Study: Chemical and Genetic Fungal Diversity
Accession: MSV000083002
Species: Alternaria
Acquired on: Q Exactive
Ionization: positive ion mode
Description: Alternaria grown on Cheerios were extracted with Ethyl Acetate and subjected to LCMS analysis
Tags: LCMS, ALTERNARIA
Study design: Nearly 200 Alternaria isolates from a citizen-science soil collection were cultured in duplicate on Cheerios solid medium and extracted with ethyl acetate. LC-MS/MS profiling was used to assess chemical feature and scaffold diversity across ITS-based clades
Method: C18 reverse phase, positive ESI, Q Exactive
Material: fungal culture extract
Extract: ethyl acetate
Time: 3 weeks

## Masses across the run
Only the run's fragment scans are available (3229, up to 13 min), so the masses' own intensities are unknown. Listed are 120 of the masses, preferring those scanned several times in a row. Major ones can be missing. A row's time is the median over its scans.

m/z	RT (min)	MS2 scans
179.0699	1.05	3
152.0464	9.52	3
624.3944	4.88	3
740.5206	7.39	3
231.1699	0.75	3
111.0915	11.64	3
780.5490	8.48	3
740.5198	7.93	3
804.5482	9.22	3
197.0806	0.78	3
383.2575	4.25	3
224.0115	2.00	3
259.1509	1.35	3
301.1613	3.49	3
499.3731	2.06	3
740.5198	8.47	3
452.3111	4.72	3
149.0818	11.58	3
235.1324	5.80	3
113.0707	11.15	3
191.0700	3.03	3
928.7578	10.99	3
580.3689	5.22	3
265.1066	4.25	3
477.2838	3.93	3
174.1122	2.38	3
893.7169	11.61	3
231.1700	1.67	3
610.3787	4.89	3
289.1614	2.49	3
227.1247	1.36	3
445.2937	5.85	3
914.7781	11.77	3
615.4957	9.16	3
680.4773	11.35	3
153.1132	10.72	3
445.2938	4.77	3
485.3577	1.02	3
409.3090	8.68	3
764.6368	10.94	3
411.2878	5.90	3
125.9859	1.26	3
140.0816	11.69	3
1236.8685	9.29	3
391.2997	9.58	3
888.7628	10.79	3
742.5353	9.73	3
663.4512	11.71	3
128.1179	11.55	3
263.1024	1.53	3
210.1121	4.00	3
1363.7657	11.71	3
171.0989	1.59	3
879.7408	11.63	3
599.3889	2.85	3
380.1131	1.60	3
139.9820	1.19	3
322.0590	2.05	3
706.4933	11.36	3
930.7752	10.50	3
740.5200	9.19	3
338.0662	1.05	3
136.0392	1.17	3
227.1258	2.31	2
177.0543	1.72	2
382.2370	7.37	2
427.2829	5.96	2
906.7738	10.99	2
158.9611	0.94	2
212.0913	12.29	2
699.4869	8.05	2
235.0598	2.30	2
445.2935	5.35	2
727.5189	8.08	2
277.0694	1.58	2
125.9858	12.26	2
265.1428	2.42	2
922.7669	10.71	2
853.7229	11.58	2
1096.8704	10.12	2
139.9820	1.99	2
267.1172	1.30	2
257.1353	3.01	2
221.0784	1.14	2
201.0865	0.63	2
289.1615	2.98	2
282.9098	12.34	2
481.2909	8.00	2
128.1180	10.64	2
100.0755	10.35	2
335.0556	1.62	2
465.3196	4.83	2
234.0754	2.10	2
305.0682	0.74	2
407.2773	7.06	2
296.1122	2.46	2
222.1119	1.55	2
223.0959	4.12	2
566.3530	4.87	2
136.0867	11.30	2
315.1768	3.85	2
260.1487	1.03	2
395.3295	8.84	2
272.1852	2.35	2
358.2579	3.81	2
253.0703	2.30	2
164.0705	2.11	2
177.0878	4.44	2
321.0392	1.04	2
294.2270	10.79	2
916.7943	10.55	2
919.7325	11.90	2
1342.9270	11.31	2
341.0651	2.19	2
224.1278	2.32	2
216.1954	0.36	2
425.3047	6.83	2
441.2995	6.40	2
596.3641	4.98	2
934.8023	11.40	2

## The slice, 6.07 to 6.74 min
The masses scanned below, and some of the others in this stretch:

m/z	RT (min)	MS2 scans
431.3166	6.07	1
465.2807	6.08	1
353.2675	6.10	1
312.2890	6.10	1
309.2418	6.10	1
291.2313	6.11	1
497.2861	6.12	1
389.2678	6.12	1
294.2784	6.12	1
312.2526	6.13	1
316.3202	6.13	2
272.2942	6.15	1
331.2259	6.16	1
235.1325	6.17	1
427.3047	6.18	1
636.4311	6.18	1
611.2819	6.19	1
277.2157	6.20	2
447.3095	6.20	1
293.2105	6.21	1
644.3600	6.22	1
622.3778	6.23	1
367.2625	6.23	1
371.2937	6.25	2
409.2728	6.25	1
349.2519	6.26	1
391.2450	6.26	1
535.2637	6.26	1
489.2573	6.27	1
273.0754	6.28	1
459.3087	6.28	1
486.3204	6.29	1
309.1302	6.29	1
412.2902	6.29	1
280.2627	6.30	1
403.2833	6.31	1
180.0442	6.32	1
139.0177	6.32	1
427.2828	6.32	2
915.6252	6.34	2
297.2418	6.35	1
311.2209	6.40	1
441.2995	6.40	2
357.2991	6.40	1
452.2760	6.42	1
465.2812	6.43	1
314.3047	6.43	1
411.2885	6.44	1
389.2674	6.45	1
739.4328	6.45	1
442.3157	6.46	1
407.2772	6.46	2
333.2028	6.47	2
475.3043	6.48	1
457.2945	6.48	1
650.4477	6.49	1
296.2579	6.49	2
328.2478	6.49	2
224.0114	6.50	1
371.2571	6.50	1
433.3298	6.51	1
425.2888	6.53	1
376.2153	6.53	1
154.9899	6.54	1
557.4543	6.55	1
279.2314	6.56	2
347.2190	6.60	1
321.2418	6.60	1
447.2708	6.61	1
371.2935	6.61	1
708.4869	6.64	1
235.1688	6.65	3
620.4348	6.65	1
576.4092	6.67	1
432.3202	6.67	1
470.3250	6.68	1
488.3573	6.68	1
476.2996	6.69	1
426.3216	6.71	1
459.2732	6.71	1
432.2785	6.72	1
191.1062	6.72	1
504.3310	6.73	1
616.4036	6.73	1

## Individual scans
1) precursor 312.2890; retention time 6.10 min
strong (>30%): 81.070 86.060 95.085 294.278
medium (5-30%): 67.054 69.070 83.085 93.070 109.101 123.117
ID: Tentatively the lipid SPB 19:2;O2 (C19H37NO2, [M+H]+). (p = 0.88).
Assigned peaks:
  67.054 C5H7+
  69.070 C5H9+
  81.070 C6H9+
  83.085 C6H11+
  86.060 C4H8NO+
  93.070 C7H9+
  95.085 C7H11+
  109.101 C8H13+
  123.117 C9H15+
  294.278 C19H36NO+ (H2O lost)

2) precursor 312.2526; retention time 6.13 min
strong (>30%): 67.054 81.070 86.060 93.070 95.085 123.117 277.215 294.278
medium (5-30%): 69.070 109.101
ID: Composition C18H34NO3+; not identified further. (p = 0.98).
Assigned peaks:
  67.054 C5H7+
  69.070 C5H9+
  81.070 C6H9+
  93.070 C7H9+
  95.085 C7H11+
  109.101 C8H13+
  123.117 C9H15+
  277.215 C18H29O2+ (H2O + NH3 lost)

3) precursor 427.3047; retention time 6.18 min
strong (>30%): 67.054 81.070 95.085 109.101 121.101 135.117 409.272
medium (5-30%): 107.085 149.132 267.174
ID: Ion C24H43O6+, likely [M+H]+ of C24H42O6; structure open. A better scan would help confirm this. (p = 0.75).
Assigned peaks:
  67.054 C5H7+
  81.070 C6H9+
  95.085 C7H11+
  107.085 C8H11+
  109.101 C8H13+
  121.101 C9H13+
  135.117 C10H15+
  149.132 C11H17+

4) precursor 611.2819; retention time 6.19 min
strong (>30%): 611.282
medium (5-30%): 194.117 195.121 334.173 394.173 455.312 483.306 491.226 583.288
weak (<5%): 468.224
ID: Ion C33H40N4NaO6+, likely [M+Na]+ of C33H40N4O6; structure open. (p = 0.84). Class: Peptidomimetics. Another ion of the same compound would help confirm this.
Assigned peaks:
  194.117 C11H16NO2+
  195.121 C7H16N4NaO+
  334.173 C15H25N3NaO4+
  394.173 C20H25N3NaO4+
  468.224 C27H31N3NaO3+
  491.226 C25H32N4NaO5+
  583.288 C32H40N4NaO5+ (CO lost)
  611.282 precursor

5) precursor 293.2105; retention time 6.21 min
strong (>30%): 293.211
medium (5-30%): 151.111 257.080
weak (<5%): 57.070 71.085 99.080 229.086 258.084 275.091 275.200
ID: Composition C18H29O3+; not identified further.

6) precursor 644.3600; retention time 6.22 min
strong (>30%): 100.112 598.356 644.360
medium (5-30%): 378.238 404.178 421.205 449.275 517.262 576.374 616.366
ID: Ion C31H51N5NaO8+, likely [M+Na]+ of C31H51N5O8; structure open. Another ion of the same compound would help confirm this. (p = 0.75).
Assigned peaks:
  100.112 C6H14N+
  378.238 C20H32N3O4+
  421.205 C18H30N4NaO6+
  449.275 C23H37N4O5+
  517.262 C24H38N4NaO7+
  598.356 C30H49N5NaO6+ (CH2O2 lost)
  616.366 C30H51N5NaO7+ (CO lost)
  644.360 precursor

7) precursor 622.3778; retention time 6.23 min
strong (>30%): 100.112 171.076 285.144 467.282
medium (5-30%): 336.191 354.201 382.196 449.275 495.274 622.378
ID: Comes out with scan 6, and the two masses fit one molecule, C31H51N5O8, as [M+Na]+ there and [M+H]+ here. So this ion is probably C31H52N5O8+.
Assigned peaks:
  100.112 C6H14N+
  171.076 C7H11N2O3+
  285.144 C13H21N2O5+
  336.191 C17H26N3O4+
  354.201 C17H28N3O5+
  382.196 C18H28N3O6+
  449.275 C23H37N4O5+
  622.378 precursor

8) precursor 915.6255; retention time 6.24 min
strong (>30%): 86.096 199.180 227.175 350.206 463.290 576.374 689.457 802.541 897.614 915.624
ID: Best ion formula, uncertain: C48H83N8O9+. A better scan would help confirm this. (p = 0.74).
Assigned peaks:
  86.096 C5H12N+
  199.180 C11H23N2O+
  227.175 C12H23N2O2+
  350.206 C18H28N3O4+
  576.374 C30H50N5O6+
  689.457 C36H61N6O7+
  802.541 C42H72N7O8+
  897.614 C48H81N8O8+ (H2O lost)
  915.624 precursor

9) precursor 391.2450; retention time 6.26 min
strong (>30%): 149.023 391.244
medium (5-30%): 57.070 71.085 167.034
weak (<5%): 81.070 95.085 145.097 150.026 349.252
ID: Best ion formula, uncertain: C21H36NaO5+. A better scan would help confirm this. (p = 0.81).
Assigned peaks:
  57.070 C4H9+
  71.085 C5H11+
  95.085 C7H11+
  149.023 C8H5O3+
  167.034 C8H7O4+
  391.244 precursor

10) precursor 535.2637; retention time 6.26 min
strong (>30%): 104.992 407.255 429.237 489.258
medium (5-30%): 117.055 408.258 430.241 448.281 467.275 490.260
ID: Precursor loses CH2O2 to 489.258. Low-mass fragments fit 117.055 C5H9O3+. No confident formula. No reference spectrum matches.

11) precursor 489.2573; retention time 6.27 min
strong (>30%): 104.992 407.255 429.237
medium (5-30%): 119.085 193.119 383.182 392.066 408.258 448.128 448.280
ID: Precursor loses C2H4O2 to 429.237. Low-mass fragments fit 119.085 C9H11+. No confident formula. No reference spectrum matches.

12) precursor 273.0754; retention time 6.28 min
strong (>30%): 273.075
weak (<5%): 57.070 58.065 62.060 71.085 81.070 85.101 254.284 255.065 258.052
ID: Composition C15H13O5+; not identified further.

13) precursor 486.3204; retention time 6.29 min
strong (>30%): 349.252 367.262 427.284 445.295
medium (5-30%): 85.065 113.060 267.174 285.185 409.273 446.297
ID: Best ion formula, uncertain: C29H44NO5+. Another ion of the same compound would help confirm this. (p = 0.81).
Assigned peaks:
  85.065 C5H9O+
  113.060 C6H9O2+
  267.174 C19H23O+
  285.185 C19H25O2+
  349.252 C25H33O+
  367.262 C25H35O2+
  409.273 C27H37O3+ (C2H7NO2 lost)
  427.284 C27H39O4+ (C2H5NO lost)
  445.295 C27H41O5+ (C2H3N lost)

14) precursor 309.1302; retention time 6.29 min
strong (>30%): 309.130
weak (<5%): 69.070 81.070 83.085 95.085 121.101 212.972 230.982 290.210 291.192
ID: Ion C14H22NaO6+, likely [M+Na]+ of C14H22O6; structure open. (p = 0.77).
Assigned peaks:
  69.070 C5H9+
  81.070 C6H9+
  83.085 C6H11+
  95.085 C7H11+
  121.101 C9H13+
  309.130 precursor

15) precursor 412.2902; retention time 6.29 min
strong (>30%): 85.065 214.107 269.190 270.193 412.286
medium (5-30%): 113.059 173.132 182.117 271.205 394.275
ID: Low-mass fragments fit 173.132 C13H17+, 113.059 C6H9O2+, 85.065 C5H9O+. No confident formula. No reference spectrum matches.

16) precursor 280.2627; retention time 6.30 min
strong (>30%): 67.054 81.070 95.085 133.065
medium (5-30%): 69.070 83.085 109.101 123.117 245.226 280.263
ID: Composition C18H34NO+; not identified further. (p = 0.99).
Assigned peaks:
  67.054 C5H7+
  69.070 C5H9+
  81.070 C6H9+
  83.085 C6H11+
  95.085 C7H11+
  109.101 C8H13+
  123.117 C9H15+
  245.226 C18H29+ (H2O + NH3 lost)
  280.263 precursor

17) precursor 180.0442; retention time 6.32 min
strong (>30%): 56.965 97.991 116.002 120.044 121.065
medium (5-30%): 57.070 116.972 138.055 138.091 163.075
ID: Low-mass fragments fit 57.070 C4H9+. No confident formula. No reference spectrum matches.

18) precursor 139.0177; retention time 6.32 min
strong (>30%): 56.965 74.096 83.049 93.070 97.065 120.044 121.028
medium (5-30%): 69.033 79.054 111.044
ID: Reads as calcium adduct ion (CaC4H7N2O+). A better scan would help confirm this. (p = 0.77)

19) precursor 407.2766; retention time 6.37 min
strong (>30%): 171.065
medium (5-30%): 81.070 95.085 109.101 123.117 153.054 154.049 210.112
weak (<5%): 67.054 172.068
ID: Best ion formula, uncertain: C24H39O5+. A better scan would help confirm this. (p = 0.55).
Assigned peaks:
  67.054 C5H7+
  81.070 C6H9+
  95.085 C7H11+
  109.101 C8H13+
  123.117 C9H15+
  153.054 C8H9O3+
  171.065 C8H11O4+

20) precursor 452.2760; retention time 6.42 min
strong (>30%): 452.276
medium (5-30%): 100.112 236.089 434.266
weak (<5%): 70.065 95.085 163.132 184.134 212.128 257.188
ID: Likely Antibiotic PF 1052, CCC(C)C1C(=O)C(=C(O)C2C3C(C)CC(C)CC3C=CC2C2(C)OC2C)C(=O)N1C or a close isomer (C26H39NO4, [M+Na]+). (p = 0.76).
Candidates for C26H39NO4 [M+Na]+, with the chance of each:
  Antibiotic PF 1052, CCC(C)C1C(=O)C(=C(O)C2C3C(C)CC(C)CC3C=CC2C2(C)OC2C)C(=O)N1C (30%)
  CC(C)CC1C(=O)C(=C(O)C2C3C(C)CC(C)CC3C=CC2C2(C)OC2C)C(=O)N1C (4%)
  Myceliothermophin F, CC=C(C)C1C(C)=CC2(C)CC(C)(O)CCC2C1C(=O)C1=CC(O)(CC(C)C)NC1=O (3%)
  other (63%)
Assigned peaks:
  70.065 C4H8N+
  95.085 C7H11+
  100.112 C6H14N+
  163.132 C8H19O3+
  184.134 C10H18NO2+
  212.128 C11H18NO3+
  236.089 C10H15NNaO4+
  257.188 C16H26NaO+
  434.266 C26H37NNaO3+ (H2O lost)
  452.276 precursor

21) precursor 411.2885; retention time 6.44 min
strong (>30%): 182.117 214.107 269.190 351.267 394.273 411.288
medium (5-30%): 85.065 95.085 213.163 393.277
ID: Composition C27H39O3+; not identified further. (p = 0.96).
Candidates, with the chance of each:
  CC(=O)OC1CCC2(C)C3CCC4(C)C(CC5CCCCC54C(C)=O)C3CC3OC32C1 as [M+H-H2O]+ (15%)
  CC(=O)OC1CCC2(C)C(=CCC3C2CCC2(C)C3CC3CC=CCC32C(C)=O)C1 as [M+H]+ (14%)
  CC(=O)OC1CC2C3(C)CCCC(C)(C)C3CCC2(C)C2CC=C(C=O)C(C=O)C12C as [M+H-H2O]+ (6%)
  other (65%)
Assigned peaks:
  85.065 C5H9O+
  95.085 C7H11+
  213.163 C16H21+
  269.190 C19H25O+
  351.267 C25H35O+ (C2H4O2 lost)
  393.277 C27H37O2+ (H2O lost)
  411.288 precursor

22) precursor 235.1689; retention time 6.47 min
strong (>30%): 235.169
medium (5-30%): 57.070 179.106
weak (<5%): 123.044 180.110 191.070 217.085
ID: Likely 3,5-Ditert-butyl-4-hydroxybenzaldehyde, CC(C)(C)c1cc(C=O)cc(C(C)(C)C)c1O (C15H22O2, [M+H]+). (p = 0.88).
Candidates for C15H22O2 [M+H]+, with the chance of each:
  3,5-Ditert-butyl-4-hydroxybenzaldehyde, CC(C)(C)c1cc(C=O)cc(C(C)(C)C)c1O (88%)
  3,5-Di-tert-butylsalicylaldehyde, CC(C)(C)c1cc(C=O)c(O)c(C(C)(C)C)c1 (6%)
  other (6%)
Assigned peaks:
  57.070 C4H9+ (piece *C(C)(C)C)
  179.106 C11H15O2+ (piece *c1cc(C=O)cc(C(C)(C)C)c1O)
  235.169 precursor

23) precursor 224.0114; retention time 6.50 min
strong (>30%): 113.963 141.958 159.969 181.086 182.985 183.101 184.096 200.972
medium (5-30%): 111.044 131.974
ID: Reads as iron adduct ion (FeC7H10N3O2+). (p = 0.90)

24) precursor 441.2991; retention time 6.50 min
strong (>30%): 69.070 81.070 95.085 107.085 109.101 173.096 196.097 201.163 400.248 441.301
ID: Ion C28H41O4+, likely [M+H]+ of C28H40O4; structure open. (p = 0.77). Class: Steroids and steroid derivatives.
Assigned peaks:
  69.070 C5H9+
  81.070 C6H9+
  95.085 C7H11+
  107.085 C8H11+
  109.101 C8H13+
  173.096 C12H13O+
  201.163 C15H21+
  441.301 precursor

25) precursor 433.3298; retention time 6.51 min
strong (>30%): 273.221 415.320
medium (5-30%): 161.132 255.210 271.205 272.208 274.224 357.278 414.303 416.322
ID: Tentatively Barbourgenin, CC1C2C(CC3C4CCC5CC(O)CCC5(C)C4CCC32C)OC12CCC(CO)CO2 or a related isomer (C27H44O4, [M+H]+). (p = 0.51).
Assigned peaks:
  161.132 C12H17+
  255.210 C19H27+
  271.205 C19H27O+
  273.221 C19H29O+
  357.278 C24H37O2+ (C3H8O2 lost)
  415.320 C27H43O3+ (H2O lost)

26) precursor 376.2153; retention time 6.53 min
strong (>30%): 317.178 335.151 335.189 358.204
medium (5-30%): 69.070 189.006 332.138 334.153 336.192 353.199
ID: Precursor loses H2O to 358.204. Low-mass fragments fit 69.070 C5H9+. No confident formula. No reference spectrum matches.

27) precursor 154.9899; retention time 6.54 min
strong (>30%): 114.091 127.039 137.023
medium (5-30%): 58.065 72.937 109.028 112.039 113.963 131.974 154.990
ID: Reads as iron adduct ion (FeC4H7N2O+). A better scan would help confirm this. (p = 0.91)

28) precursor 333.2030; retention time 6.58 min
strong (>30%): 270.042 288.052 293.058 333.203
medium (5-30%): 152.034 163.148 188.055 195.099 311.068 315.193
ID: Best ion formula, uncertain: C18H30NaO4+. Some main peaks are unassigned, so the spectrum may be mixed.

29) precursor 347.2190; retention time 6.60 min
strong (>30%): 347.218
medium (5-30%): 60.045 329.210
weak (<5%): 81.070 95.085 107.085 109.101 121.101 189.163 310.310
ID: Low-mass fragments fit 121.101 C9H13+, 109.101 C8H13+, 107.085 C8H11+, 95.085 C7H11+, 81.070 C6H9+, 60.045 C2H6NO+. No confident formula. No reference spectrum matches.

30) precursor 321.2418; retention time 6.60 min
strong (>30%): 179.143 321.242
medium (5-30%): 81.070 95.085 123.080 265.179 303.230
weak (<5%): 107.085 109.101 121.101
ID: Tentatively the lipid FA 20:4;O (C20H32O3, [M+H]+). (p = 0.52).
Assigned peaks:
  81.070 C6H9+
  95.085 C7H11+
  107.085 C8H11+
  109.101 C8H13+
  121.101 C9H13+
  123.080 C8H11O+
  179.143 C12H19O+
  265.179 C16H25O3+ (C4H8 lost)
  321.242 precursor

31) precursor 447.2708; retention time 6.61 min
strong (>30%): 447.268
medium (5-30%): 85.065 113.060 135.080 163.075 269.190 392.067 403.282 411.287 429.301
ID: Precursor loses CO2 to 403.282. Low-mass fragments fit 135.080 C9H11O+, 113.060 C6H9O2+, 85.065 C5H9O+. No confident formula. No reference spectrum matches.

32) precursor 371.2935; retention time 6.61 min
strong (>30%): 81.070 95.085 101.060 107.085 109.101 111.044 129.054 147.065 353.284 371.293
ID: Composition C25H39O2+; not identified further. (p = 1.00).
Assigned peaks:
  81.070 C6H9+
  95.085 C7H11+
  101.060 C5H9O2+
  107.085 C8H11+
  109.101 C8H13+
  111.044 C6H7O2+
  353.284 C25H37O+ (H2O lost)
  371.293 precursor

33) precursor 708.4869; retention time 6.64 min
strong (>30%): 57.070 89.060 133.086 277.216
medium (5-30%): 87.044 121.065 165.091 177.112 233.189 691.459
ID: Composition C36H70NO12+; not identified further. (p = 0.99). Class: Benzene and substituted derivatives.
Assigned peaks:
  57.070 C4H9+
  87.044 C4H7O2+
  89.060 C4H9O2+
  121.065 C8H9O+
  133.086 C6H13O3+
  165.091 C10H13O2+
  177.112 C8H17O4+
  233.189 C16H25O+
  277.216 C18H29O2+
  691.459 C36H67O12+ (NH3 lost)

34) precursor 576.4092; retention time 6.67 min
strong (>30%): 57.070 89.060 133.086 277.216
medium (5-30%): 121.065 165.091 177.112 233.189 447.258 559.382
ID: [M+NH4]+ of C30H54O9; best candidate, uncertain: Anapoe-X-114, CC(C)(C)CC(C)(C)c1ccc(OCCOCCOCCOCCOCCOCCOCCOCCO)cc1. (p = 0.54).
Candidates for C30H54O9 [M+NH4]+, with the chance of each:
  Anapoe-X-114, CC(C)(C)CC(C)(C)c1ccc(OCCOCCOCCOCCOCCOCCOCCOCCO)cc1 (54%)
  CCCCCCCCc1ccc(OCCOCCOCCOCCOCCOCCOCCOCCO)cc1 (11%)
  other (35%)
Assigned peaks:
  57.070 C4H9+
  89.060 C4H9O2+
  121.065 C8H9O+
  133.086 C6H13O3+
  165.091 C10H13O2+
  177.112 C8H17O4+
  233.189 C16H25O+
  277.216 C18H29O2+
  447.258 C22H39O9+
  559.382 C30H55O9+ (NH3 lost)

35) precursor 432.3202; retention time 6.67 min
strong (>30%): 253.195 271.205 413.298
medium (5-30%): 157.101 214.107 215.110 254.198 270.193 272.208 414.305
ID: Low-mass fragments fit 157.101 C12H13+. No confident formula. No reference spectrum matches.

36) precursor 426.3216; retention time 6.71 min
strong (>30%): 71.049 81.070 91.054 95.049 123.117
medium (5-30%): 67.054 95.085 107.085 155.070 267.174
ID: Ion C24H44NO5+, likely [M+NH4]+ of C24H40O5; structure open. (p = 0.94).
Assigned peaks:
  67.054 C5H7+
  71.049 C4H7O+
  81.070 C6H9+
  91.054 C7H7+
  95.049 C6H7O+
  95.085 C7H11+
  107.085 C8H11+
  123.117 C9H15+
  155.070 C8H11O3+

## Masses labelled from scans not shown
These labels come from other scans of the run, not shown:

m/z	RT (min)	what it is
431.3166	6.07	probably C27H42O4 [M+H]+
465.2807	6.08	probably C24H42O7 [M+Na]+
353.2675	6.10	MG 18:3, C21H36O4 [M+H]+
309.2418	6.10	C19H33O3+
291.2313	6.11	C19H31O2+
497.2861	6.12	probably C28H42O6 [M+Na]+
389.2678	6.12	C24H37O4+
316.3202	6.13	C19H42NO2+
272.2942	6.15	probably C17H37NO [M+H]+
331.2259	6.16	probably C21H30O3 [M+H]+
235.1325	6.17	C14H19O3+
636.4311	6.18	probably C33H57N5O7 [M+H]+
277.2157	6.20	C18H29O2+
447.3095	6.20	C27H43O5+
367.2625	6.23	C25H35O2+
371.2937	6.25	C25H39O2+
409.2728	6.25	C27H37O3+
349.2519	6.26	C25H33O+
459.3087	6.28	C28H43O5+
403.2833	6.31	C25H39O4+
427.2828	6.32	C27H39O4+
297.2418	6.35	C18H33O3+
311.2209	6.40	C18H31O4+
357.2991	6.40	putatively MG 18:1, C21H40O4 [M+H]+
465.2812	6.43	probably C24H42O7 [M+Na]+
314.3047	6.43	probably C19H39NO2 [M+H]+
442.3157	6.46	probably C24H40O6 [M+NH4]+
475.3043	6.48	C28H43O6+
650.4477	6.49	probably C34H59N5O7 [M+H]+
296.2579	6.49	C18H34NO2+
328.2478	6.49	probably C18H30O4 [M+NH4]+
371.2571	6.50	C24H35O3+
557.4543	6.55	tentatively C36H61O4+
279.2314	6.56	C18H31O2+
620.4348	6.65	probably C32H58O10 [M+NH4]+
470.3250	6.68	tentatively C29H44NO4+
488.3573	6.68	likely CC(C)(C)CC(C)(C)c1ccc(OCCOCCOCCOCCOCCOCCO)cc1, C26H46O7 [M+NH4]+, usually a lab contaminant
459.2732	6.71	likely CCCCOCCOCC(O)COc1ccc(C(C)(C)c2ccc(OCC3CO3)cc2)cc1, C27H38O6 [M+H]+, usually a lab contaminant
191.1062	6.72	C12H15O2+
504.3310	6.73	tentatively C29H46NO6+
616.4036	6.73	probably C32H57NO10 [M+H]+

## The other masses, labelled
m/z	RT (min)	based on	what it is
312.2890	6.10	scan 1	tentatively SPB 19:2;O2, C19H37NO2 [M+H]+
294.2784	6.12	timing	probably [M+H-H2O]+ of the molecule that gives 312.2890 (tentatively SPB 19:2;O2)
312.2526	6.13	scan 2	C18H34NO3+
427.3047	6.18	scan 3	probably C24H42O6 [M+H]+
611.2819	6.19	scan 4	probably C33H40N4O6 [M+Na]+
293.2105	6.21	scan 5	probably C18H29O3+
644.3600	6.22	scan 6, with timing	probably [M+Na]+ of the molecule that gives 622.3778 (C31H51N5O8)
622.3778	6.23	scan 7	probably C31H51N5O8 [M+H]+
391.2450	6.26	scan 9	tentatively C21H36NaO5+
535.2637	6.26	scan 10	unassigned
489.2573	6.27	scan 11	unassigned
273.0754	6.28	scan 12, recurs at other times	probably C15H13O5+ (perhaps background, or a peak's tail)
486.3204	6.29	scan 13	tentatively C29H44NO5+
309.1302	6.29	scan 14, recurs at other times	probably C14H22O6 [M+Na]+ (perhaps background, or a peak's tail)
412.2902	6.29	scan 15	unassigned
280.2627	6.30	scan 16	C18H34NO+
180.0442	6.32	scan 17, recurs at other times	unassigned (perhaps background, or a peak's tail)
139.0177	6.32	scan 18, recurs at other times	probably a calcium adduct ion (perhaps background, or a peak's tail)
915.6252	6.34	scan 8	tentatively C48H83N8O9+
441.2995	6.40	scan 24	probably C28H40O4 [M+H]+
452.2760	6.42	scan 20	likely Antibiotic PF 1052 or an isomer, C26H39NO4 [M+Na]+
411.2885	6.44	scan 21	C27H39O3+
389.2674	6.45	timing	probably [M+H-2H2O]+ of the molecule that gives 442.3157 (C24H40O6)
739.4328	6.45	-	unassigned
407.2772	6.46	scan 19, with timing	probably [M+H-H2O]+ of the molecule that gives 442.3157 (C24H40O6)
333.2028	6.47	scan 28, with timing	probably [M+Na]+ of the molecule that gives 328.2478 (C18H30O4)
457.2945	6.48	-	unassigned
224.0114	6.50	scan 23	probably an iron adduct ion
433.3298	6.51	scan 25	tentatively Barbourgenin or an isomer, C27H44O4 [M+H]+
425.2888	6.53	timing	probably [M+H]+ of the molecule that gives 442.3157 (C24H40O6)
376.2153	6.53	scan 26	unassigned
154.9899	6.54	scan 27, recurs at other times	probably an iron adduct ion (perhaps background, or a peak's tail)
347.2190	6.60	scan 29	unassigned
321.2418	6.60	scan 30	tentatively FA 20:4;O, C20H32O3 [M+H]+
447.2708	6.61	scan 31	unassigned
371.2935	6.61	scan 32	C25H39O2+
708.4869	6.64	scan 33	C36H70NO12+
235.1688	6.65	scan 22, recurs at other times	likely 3,5-Ditert-butyl-4-hydroxybenzaldehyde, C15H22O2 [M+H]+, usually a lab contaminant (perhaps background, or a peak's tail)
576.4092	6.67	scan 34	tentatively Anapoe-X-114, C30H54O9 [M+NH4]+, usually a lab contaminant
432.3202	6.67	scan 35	unassigned
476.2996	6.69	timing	probably [M+NH4]+ of the molecule that gives 459.2732 (C27H38O6), usually a lab contaminant
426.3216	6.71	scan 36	probably C24H40O5 [M+NH4]+
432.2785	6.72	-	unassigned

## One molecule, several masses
- At 6.10 min, 2 masses probably come from one molecule, tentatively SPB 19:2;O2 (C19H37NO2): 312.2890 [M+H]+ and 294.2784 [M+H-H2O]+.
- At 6.23 min, 2 masses probably come from one molecule, C31H51N5O8: 622.3778 [M+H]+ and 644.3600 [M+Na]+.
- At 6.46 min, 4 masses probably come from one molecule, C24H40O6: 442.3157 [M+NH4]+, 425.2888 [M+H]+, 407.2772 [M+H-H2O]+ and 389.2674 [M+H-2H2O]+.
- At 6.49 min, 2 masses probably come from one molecule, C18H30O4: 328.2478 [M+NH4]+ and 333.2028 [M+Na]+.
- At 6.71 min, 2 masses probably come from one molecule, likely CCCCOCCOCC(O)COc1ccc(C(C)(C)c2ccc(OCC3CO3)cc2)cc1 (C27H38O6), usually a lab contaminant: 459.2732 [M+H]+ and 476.2996 [M+NH4]+.